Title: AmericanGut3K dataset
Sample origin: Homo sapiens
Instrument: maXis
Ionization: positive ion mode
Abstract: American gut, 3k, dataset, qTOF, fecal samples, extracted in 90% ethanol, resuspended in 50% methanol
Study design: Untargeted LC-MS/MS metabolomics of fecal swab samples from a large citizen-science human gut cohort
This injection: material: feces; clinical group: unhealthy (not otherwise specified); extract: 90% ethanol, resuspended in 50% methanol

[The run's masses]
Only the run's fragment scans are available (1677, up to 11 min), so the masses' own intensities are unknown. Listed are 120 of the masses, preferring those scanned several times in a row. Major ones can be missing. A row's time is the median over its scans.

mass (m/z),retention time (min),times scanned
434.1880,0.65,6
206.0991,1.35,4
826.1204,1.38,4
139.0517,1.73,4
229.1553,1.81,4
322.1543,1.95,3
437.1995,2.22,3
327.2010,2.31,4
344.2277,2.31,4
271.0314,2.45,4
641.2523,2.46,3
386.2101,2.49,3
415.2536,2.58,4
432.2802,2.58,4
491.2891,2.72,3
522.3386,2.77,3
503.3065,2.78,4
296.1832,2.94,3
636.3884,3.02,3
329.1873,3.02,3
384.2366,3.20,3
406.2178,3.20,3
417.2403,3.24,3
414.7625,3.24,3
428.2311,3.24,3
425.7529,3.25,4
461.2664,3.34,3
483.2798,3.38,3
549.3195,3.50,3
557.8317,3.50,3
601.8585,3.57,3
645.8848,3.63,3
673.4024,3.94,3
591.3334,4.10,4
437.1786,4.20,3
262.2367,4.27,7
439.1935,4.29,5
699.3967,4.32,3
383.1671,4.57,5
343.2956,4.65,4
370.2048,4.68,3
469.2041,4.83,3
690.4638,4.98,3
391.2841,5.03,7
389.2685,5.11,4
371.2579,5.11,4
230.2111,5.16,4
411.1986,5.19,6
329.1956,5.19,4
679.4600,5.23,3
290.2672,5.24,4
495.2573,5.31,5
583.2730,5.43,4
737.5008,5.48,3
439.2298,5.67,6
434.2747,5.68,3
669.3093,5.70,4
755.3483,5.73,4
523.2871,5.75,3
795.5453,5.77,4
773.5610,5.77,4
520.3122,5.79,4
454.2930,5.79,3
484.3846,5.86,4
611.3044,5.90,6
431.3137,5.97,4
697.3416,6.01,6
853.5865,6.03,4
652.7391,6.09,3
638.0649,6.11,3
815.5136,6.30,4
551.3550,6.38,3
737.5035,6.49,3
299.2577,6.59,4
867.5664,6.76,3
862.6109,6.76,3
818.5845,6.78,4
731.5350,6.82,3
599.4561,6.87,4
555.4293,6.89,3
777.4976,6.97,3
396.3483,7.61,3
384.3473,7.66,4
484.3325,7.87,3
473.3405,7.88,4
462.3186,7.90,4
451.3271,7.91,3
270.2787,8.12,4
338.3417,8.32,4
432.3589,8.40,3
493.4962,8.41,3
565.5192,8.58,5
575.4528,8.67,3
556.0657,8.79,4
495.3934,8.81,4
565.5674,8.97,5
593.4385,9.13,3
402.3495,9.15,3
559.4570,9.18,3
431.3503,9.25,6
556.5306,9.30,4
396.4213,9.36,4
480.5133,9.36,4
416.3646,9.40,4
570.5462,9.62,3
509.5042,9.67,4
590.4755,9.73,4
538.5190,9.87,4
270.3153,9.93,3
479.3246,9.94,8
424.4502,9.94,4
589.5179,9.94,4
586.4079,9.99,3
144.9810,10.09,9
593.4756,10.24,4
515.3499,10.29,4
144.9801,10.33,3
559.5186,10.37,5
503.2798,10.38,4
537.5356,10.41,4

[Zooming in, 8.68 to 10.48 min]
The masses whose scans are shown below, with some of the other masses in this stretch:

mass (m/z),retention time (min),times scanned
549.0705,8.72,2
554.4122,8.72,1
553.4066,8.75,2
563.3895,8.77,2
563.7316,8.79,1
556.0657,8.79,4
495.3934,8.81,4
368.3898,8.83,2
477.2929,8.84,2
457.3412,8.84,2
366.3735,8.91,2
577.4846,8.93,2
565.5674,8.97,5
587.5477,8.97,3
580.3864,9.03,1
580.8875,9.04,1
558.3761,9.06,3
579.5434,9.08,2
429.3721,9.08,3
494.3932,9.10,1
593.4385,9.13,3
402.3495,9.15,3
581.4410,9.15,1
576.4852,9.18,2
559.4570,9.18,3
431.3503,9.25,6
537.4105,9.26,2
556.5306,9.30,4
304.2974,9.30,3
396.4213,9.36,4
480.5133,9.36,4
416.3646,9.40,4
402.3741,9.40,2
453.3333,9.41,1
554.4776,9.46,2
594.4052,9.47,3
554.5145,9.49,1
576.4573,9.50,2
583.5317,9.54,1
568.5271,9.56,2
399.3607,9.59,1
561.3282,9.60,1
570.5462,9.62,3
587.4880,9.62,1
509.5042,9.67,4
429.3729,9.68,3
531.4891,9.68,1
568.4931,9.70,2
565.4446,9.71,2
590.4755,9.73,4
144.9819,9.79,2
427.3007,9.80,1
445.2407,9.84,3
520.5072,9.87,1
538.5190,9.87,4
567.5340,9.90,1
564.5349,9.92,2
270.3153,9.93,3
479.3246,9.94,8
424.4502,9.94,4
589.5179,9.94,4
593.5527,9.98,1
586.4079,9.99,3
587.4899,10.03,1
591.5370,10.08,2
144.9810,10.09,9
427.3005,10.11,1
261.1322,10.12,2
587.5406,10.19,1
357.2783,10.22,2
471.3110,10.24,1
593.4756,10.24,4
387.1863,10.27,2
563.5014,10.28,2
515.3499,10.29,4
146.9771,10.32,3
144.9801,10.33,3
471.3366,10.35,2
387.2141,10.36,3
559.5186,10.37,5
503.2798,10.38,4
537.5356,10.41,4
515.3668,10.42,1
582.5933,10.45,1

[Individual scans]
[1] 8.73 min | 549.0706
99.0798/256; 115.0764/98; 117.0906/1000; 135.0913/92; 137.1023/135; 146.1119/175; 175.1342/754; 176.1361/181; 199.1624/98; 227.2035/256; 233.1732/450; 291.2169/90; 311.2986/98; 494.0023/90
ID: By mass alone: 135.0913 C8H11N2+, 117.0906 C6H13O2+, 99.0798 C6H11O+.

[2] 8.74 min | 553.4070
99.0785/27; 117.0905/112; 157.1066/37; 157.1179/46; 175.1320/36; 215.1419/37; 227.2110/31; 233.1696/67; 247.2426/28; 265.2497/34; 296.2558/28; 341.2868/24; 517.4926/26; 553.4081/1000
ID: Best ion formula, uncertain: C30H58NaO7+. Another ion of the same compound would help confirm this.

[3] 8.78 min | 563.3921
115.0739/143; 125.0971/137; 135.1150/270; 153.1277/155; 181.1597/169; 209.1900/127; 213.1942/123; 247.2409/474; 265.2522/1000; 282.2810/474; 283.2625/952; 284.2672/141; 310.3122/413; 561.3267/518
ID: Best ion formula, uncertain: C33H55O7+. A better scan would help confirm this.

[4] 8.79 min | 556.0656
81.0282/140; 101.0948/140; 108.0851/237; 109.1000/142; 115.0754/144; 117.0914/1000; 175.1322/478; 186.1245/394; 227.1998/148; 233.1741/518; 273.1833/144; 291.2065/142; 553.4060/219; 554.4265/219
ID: By mass alone: 115.0754 C6H11O2+.

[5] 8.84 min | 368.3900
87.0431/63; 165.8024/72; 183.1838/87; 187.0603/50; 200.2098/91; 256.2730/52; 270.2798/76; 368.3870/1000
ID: Best ion formula, uncertain: C24H50NO+. A better scan would help confirm this.

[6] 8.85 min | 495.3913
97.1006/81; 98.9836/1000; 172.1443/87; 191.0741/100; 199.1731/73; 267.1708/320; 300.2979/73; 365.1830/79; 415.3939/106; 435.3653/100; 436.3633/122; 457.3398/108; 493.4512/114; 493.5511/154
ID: By mass alone: 97.1006 C7H13+.

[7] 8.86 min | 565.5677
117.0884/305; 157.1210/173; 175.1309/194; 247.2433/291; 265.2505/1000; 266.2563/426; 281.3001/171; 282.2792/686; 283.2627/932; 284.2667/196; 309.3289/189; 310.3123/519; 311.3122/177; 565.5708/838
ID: Not annotated.

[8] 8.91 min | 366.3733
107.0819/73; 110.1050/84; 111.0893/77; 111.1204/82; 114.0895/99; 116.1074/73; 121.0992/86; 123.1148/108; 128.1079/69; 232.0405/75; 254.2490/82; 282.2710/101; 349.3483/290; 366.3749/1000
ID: Unassigned.

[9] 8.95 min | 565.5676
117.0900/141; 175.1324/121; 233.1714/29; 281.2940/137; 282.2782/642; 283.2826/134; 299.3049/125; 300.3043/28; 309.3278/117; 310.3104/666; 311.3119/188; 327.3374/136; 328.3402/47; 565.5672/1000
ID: [M+H]+ of C36H72N2O2; probably N-[2-(hexadecanoylamino)ethyl]octadecanamide, CCCCCCCCCCCCCCCCCC(=O)NCCNC(=O)CCCCCCCCCCCCCCC or a near isomer.
Peak assignments:
- 565.5672: C36H73N2O2+ precursor
- 310.3104: C20H40NO+
- 299.3049: C18H39N2O+
- 282.2782: C18H36NO+
- 281.2940: C18H37N2+
- 117.0900: C6H13O2+

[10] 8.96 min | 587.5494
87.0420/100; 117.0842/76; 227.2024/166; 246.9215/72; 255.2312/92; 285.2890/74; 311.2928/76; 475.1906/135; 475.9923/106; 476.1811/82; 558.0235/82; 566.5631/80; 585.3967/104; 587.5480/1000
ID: Comes out with scan 9, and the two masses fit one molecule, C36H72N2O2, as [M+H]+ there and [M+Na]+ here. The ion is then C36H72N2NaO2+.

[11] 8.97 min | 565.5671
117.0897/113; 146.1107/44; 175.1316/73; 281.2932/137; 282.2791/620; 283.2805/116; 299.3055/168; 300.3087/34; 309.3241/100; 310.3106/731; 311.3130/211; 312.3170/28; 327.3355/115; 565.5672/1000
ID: [M+H]+ of C36H72N2O2; probably N-[2-(hexadecanoylamino)ethyl]octadecanamide, CCCCCCCCCCCCCCCCCC(=O)NCCNC(=O)CCCCCCCCCCCCCCC or a near isomer.
Peak assignments:
- 565.5672: C36H73N2O2+ precursor
- 327.3355: C20H43N2O+
- 310.3106: C20H40NO+
- 299.3055: C18H39N2O+
- 282.2791: C18H36NO+
- 281.2932: C18H37N2+
- 117.0897: C6H13O2+

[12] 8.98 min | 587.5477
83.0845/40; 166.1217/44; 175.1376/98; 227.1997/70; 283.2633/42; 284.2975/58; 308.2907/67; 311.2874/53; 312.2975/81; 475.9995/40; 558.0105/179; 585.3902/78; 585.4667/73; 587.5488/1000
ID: Appears at about the same time as scan 9, and together they fit one molecule, C36H72N2O2, as [M+H]+ there and [M+Na]+ here. The ion is then C36H72N2NaO2+.

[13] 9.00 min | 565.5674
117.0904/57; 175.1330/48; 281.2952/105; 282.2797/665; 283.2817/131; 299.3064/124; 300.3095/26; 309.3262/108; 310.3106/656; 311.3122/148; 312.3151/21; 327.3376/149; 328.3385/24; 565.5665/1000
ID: Ion formula C36H73N2O2+; adduct and structure open.

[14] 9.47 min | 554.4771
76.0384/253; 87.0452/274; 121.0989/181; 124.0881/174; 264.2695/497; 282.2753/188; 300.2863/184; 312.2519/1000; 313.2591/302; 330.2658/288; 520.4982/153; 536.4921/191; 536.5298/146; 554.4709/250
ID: Likely formula C33H63NO5 ([M+H]+, ion C33H64NO5+).

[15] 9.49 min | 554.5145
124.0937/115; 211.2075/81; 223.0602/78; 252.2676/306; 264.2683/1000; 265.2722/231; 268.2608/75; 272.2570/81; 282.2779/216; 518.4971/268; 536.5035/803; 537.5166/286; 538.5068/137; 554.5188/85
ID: Likely formula C34H67NO4 ([M+H]+, ion C34H68NO4+). A better scan would help confirm this.
Peak assignments:
- 554.5188: C34H68NO4+ precursor
- 536.5035: C34H66NO3+
- 282.2779: C18H36NO+
- 272.2570: C16H34NO2+
- 264.2683: C18H34N+
- 252.2676: C17H34N+

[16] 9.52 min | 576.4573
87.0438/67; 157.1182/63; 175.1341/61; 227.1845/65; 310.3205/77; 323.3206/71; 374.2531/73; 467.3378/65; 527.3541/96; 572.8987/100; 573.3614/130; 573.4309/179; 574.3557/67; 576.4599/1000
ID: Comes out with scan 14, and the two masses fit one molecule, C33H63NO5, as [M+H]+ there and [M+Na]+ here. The ion is then C33H63NNaO5+.

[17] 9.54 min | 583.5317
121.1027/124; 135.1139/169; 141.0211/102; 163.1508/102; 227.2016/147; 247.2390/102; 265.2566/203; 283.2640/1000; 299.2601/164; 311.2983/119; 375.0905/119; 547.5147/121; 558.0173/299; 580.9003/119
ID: Ion formula C36H71O5+; adduct and structure open. A better scan would help confirm this.

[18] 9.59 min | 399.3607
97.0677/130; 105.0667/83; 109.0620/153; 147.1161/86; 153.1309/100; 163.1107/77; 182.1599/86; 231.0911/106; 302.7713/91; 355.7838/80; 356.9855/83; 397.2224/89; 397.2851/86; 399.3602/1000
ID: Ion formula C28H47O+; adduct and structure open. A better scan would help confirm this.

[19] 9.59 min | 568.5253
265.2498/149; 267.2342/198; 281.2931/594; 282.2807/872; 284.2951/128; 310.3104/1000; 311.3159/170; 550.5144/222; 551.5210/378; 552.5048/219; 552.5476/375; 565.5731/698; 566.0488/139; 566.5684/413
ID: Losses from the precursor: H2O to 550.5144.

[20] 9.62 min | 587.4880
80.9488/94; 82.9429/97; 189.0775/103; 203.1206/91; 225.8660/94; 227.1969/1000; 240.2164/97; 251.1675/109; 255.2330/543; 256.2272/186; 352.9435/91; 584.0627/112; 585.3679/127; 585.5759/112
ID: Best ion formula, uncertain: C34H67O7+. A better scan would help confirm this. Much of the strong signal is not assigned to this ion.

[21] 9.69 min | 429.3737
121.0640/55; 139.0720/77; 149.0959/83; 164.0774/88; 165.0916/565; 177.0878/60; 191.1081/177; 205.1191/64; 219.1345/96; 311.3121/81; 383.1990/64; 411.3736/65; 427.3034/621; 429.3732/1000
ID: Ion formula C29H49O2+; adduct and structure open. A better scan would help confirm this.

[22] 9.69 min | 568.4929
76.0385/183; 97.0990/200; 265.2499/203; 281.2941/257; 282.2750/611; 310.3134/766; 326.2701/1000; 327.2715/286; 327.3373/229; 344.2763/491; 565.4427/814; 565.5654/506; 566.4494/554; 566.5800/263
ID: Best ion formula, uncertain: C34H66NO5+. A better scan would help confirm this. Much of the strong signal is not assigned to this ion.

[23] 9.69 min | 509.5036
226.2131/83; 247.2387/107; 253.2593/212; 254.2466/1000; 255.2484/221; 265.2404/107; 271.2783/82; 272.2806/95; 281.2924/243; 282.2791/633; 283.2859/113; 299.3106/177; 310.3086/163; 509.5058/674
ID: Ranked ion formulas (unconfirmed): C32H65N2O2+, score 0.28.

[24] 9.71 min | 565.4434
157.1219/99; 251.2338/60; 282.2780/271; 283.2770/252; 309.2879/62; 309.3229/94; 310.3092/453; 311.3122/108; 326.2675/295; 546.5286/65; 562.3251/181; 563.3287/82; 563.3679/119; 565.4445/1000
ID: Best ion formula, uncertain: C32H62NaO6+. Another ion of the same compound would help confirm this.

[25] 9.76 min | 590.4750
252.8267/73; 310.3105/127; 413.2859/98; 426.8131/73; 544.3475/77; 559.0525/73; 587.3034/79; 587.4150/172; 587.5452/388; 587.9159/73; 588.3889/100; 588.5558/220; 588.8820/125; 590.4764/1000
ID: Best ion formula, uncertain: C36H64NO5+. A better scan would help confirm this.

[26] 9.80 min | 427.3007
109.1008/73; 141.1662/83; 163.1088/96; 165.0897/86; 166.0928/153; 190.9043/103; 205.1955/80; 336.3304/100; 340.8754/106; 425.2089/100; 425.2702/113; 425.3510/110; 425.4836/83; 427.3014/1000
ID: Best ion formula, uncertain: C22H44NaO6+. A better scan would help confirm this.

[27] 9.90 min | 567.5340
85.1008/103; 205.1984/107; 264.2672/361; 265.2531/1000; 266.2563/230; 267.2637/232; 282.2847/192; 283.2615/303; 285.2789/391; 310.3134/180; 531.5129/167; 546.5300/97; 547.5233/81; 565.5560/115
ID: Ion formula C36H71O4+; adduct and structure open.

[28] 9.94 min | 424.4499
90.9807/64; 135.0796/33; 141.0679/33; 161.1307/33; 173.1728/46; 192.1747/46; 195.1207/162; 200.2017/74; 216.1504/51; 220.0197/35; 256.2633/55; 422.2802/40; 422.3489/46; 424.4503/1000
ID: Best ion formula, uncertain: C28H58NO+. A better scan would help confirm this.

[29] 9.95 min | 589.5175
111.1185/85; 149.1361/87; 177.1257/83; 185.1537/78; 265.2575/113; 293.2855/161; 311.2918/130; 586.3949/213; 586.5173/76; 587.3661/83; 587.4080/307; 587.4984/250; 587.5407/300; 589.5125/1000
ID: Best ion formula, uncertain: C36H70NaO4+. Another ion of the same compound would help confirm this.

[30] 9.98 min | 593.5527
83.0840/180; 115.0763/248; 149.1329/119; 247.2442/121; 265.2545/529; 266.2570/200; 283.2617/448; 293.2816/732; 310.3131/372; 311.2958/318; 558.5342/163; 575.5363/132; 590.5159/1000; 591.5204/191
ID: No annotation.

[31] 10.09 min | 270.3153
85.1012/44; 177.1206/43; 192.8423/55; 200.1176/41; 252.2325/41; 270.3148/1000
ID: Ion formula C18H40N+; adduct and structure open.

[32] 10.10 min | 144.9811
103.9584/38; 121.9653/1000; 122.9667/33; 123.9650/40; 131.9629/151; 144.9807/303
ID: Reads as inorganic or metal-containing ion.

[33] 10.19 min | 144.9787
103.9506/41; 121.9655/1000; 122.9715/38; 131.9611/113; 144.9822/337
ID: Reads as inorganic or metal-containing ion.

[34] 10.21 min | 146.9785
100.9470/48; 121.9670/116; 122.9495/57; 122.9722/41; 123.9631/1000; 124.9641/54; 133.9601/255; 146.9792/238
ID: Reads as inorganic or metal-containing ion.

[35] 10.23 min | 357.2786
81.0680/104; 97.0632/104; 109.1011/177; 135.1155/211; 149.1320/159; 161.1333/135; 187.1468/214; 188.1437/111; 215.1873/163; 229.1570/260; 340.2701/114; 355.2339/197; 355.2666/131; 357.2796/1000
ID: Best ion formula, uncertain: C24H37O2+.

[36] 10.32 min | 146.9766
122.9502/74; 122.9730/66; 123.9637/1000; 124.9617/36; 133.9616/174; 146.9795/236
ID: Reads as inorganic or metal-containing ion.

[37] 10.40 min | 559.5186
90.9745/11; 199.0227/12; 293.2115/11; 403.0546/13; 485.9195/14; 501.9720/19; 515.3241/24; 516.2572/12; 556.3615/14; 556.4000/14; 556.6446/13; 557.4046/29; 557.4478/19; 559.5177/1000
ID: Best ion formula, uncertain: C34H68N2NaO2+. Another ion of the same compound would help confirm this.

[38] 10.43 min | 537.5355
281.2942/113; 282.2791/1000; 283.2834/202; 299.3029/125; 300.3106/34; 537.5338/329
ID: Tentatively N-[2-(hexadecanoylamino)ethyl]hexadecanamide, CCCCCCCCCCCCCCCC(=O)NCCNC(=O)CCCCCCCCCCCCCCC or a related isomer (C34H68N2O2, [M+H]+).
Peak assignments:
- 537.5338: C34H69N2O2+ precursor
- 282.2791: C18H36NO+
- 281.2942: C18H37N2+

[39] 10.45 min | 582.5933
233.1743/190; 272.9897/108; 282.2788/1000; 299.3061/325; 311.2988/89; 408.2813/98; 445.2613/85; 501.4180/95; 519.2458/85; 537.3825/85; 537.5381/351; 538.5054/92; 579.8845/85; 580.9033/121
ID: Best ion formula, uncertain: C36H76N3O2+. A better scan would help confirm this.

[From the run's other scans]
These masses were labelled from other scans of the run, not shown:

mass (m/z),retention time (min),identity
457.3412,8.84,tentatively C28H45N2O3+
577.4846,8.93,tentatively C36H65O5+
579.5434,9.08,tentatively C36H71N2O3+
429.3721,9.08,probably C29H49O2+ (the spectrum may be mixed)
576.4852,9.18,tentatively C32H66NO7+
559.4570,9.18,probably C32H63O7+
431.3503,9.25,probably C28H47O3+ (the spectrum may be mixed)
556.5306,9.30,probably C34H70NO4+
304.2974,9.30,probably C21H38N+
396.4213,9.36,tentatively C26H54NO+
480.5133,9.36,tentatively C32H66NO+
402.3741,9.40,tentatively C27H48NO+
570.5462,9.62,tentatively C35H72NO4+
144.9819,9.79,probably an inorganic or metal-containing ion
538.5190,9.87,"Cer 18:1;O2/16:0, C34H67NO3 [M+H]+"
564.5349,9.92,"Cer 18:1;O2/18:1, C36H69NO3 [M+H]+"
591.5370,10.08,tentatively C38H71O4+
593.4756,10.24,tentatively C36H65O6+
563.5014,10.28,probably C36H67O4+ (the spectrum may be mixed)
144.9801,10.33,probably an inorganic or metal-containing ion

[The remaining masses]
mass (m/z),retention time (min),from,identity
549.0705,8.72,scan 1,unknown
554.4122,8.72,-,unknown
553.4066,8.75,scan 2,tentatively C30H58NaO7+
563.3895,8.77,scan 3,tentatively C33H55O7+
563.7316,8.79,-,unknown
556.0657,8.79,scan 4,unknown
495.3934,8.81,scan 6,unknown
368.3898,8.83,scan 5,tentatively C24H50NO+
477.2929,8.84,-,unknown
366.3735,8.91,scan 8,unknown
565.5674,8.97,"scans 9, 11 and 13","likely N-[2-(hexadecanoylamino)ethyl]octadecanamide or an isomer, C36H72N2O2 [M+H]+, usually a lab contaminant"
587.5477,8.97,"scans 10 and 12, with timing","probably [M+Na]+ of the molecule that gives 565.5674 (likely N-[2-(hexadecanoylamino)ethyl]octadecanamide or an isomer), usually a lab contaminant"
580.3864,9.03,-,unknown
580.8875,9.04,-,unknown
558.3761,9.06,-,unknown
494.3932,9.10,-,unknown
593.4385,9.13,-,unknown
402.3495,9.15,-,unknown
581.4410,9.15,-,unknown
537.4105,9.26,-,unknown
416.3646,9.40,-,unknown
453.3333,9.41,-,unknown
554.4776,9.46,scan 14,probably C33H63NO5 [M+H]+
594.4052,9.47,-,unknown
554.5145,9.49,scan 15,probably C34H67NO4 [M+H]+
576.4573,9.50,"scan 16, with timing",probably [M+Na]+ of the molecule that gives 554.4776 (C33H63NO5)
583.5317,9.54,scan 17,probably C36H71O5+
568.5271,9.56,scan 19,unknown
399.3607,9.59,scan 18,probably C28H47O+
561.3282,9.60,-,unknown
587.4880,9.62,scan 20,tentatively C34H67O7+ (the spectrum may be mixed)
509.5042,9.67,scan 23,unknown
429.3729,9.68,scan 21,probably C29H49O2+
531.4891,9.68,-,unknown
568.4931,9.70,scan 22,tentatively C34H66NO5+ (the spectrum may be mixed)
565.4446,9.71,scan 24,tentatively C32H62NaO6+
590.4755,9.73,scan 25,tentatively C36H64NO5+
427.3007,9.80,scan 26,tentatively C22H44NaO6+
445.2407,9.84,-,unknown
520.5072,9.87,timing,probably [M+H-H2O]+ of the molecule that gives 538.5190 (Cer 18:1;O2/16:0)
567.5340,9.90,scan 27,probably C36H71O4+
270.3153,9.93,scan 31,probably C18H40N+
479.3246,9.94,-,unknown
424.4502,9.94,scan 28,tentatively C28H58NO+
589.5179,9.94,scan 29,tentatively C36H70NaO4+
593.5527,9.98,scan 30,unknown
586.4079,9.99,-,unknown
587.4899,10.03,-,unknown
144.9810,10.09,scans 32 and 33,probably an inorganic or metal-containing ion
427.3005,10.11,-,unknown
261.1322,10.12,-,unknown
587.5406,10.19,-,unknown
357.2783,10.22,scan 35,tentatively C24H37O2+
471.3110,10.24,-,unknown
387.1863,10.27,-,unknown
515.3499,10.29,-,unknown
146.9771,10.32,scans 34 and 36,probably an inorganic or metal-containing ion
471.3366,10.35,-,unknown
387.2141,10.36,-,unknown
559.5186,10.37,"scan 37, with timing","probably [M+Na]+ of the molecule that gives 537.5356 (tentatively N-[2-(hexadecanoylamino)ethyl]hexadecanamide or an isomer), usually a lab contaminant"
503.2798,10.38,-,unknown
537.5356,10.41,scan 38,"tentatively N-[2-(hexadecanoylamino)ethyl]hexadecanamide or an isomer, C34H68N2O2 [M+H]+, usually a lab contaminant"
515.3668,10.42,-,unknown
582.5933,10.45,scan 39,tentatively C36H76N3O2+

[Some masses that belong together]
- At 8.97 min, 2 masses probably come from one molecule, likely N-[2-(hexadecanoylamino)ethyl]octadecanamide or an isomer (C36H72N2O2), usually a lab contaminant: 565.5674 [M+H]+ and 587.5477 [M+Na]+.
- At 9.46 min, 2 masses probably come from one molecule, C33H63NO5: 554.4776 [M+H]+ and 576.4573 [M+Na]+.
- At 9.87 min, 2 masses probably come from one molecule, Cer 18:1;O2/16:0 (C34H67NO3): 538.5190 [M+H]+ and 520.5072 [M+H-H2O]+.
- At 10.41 min, 2 masses probably come from one molecule, tentatively N-[2-(hexadecanoylamino)ethyl]hexadecanamide or an isomer (C34H68N2O2), usually a lab contaminant: 537.5356 [M+H]+ and 559.5186 [M+Na]+.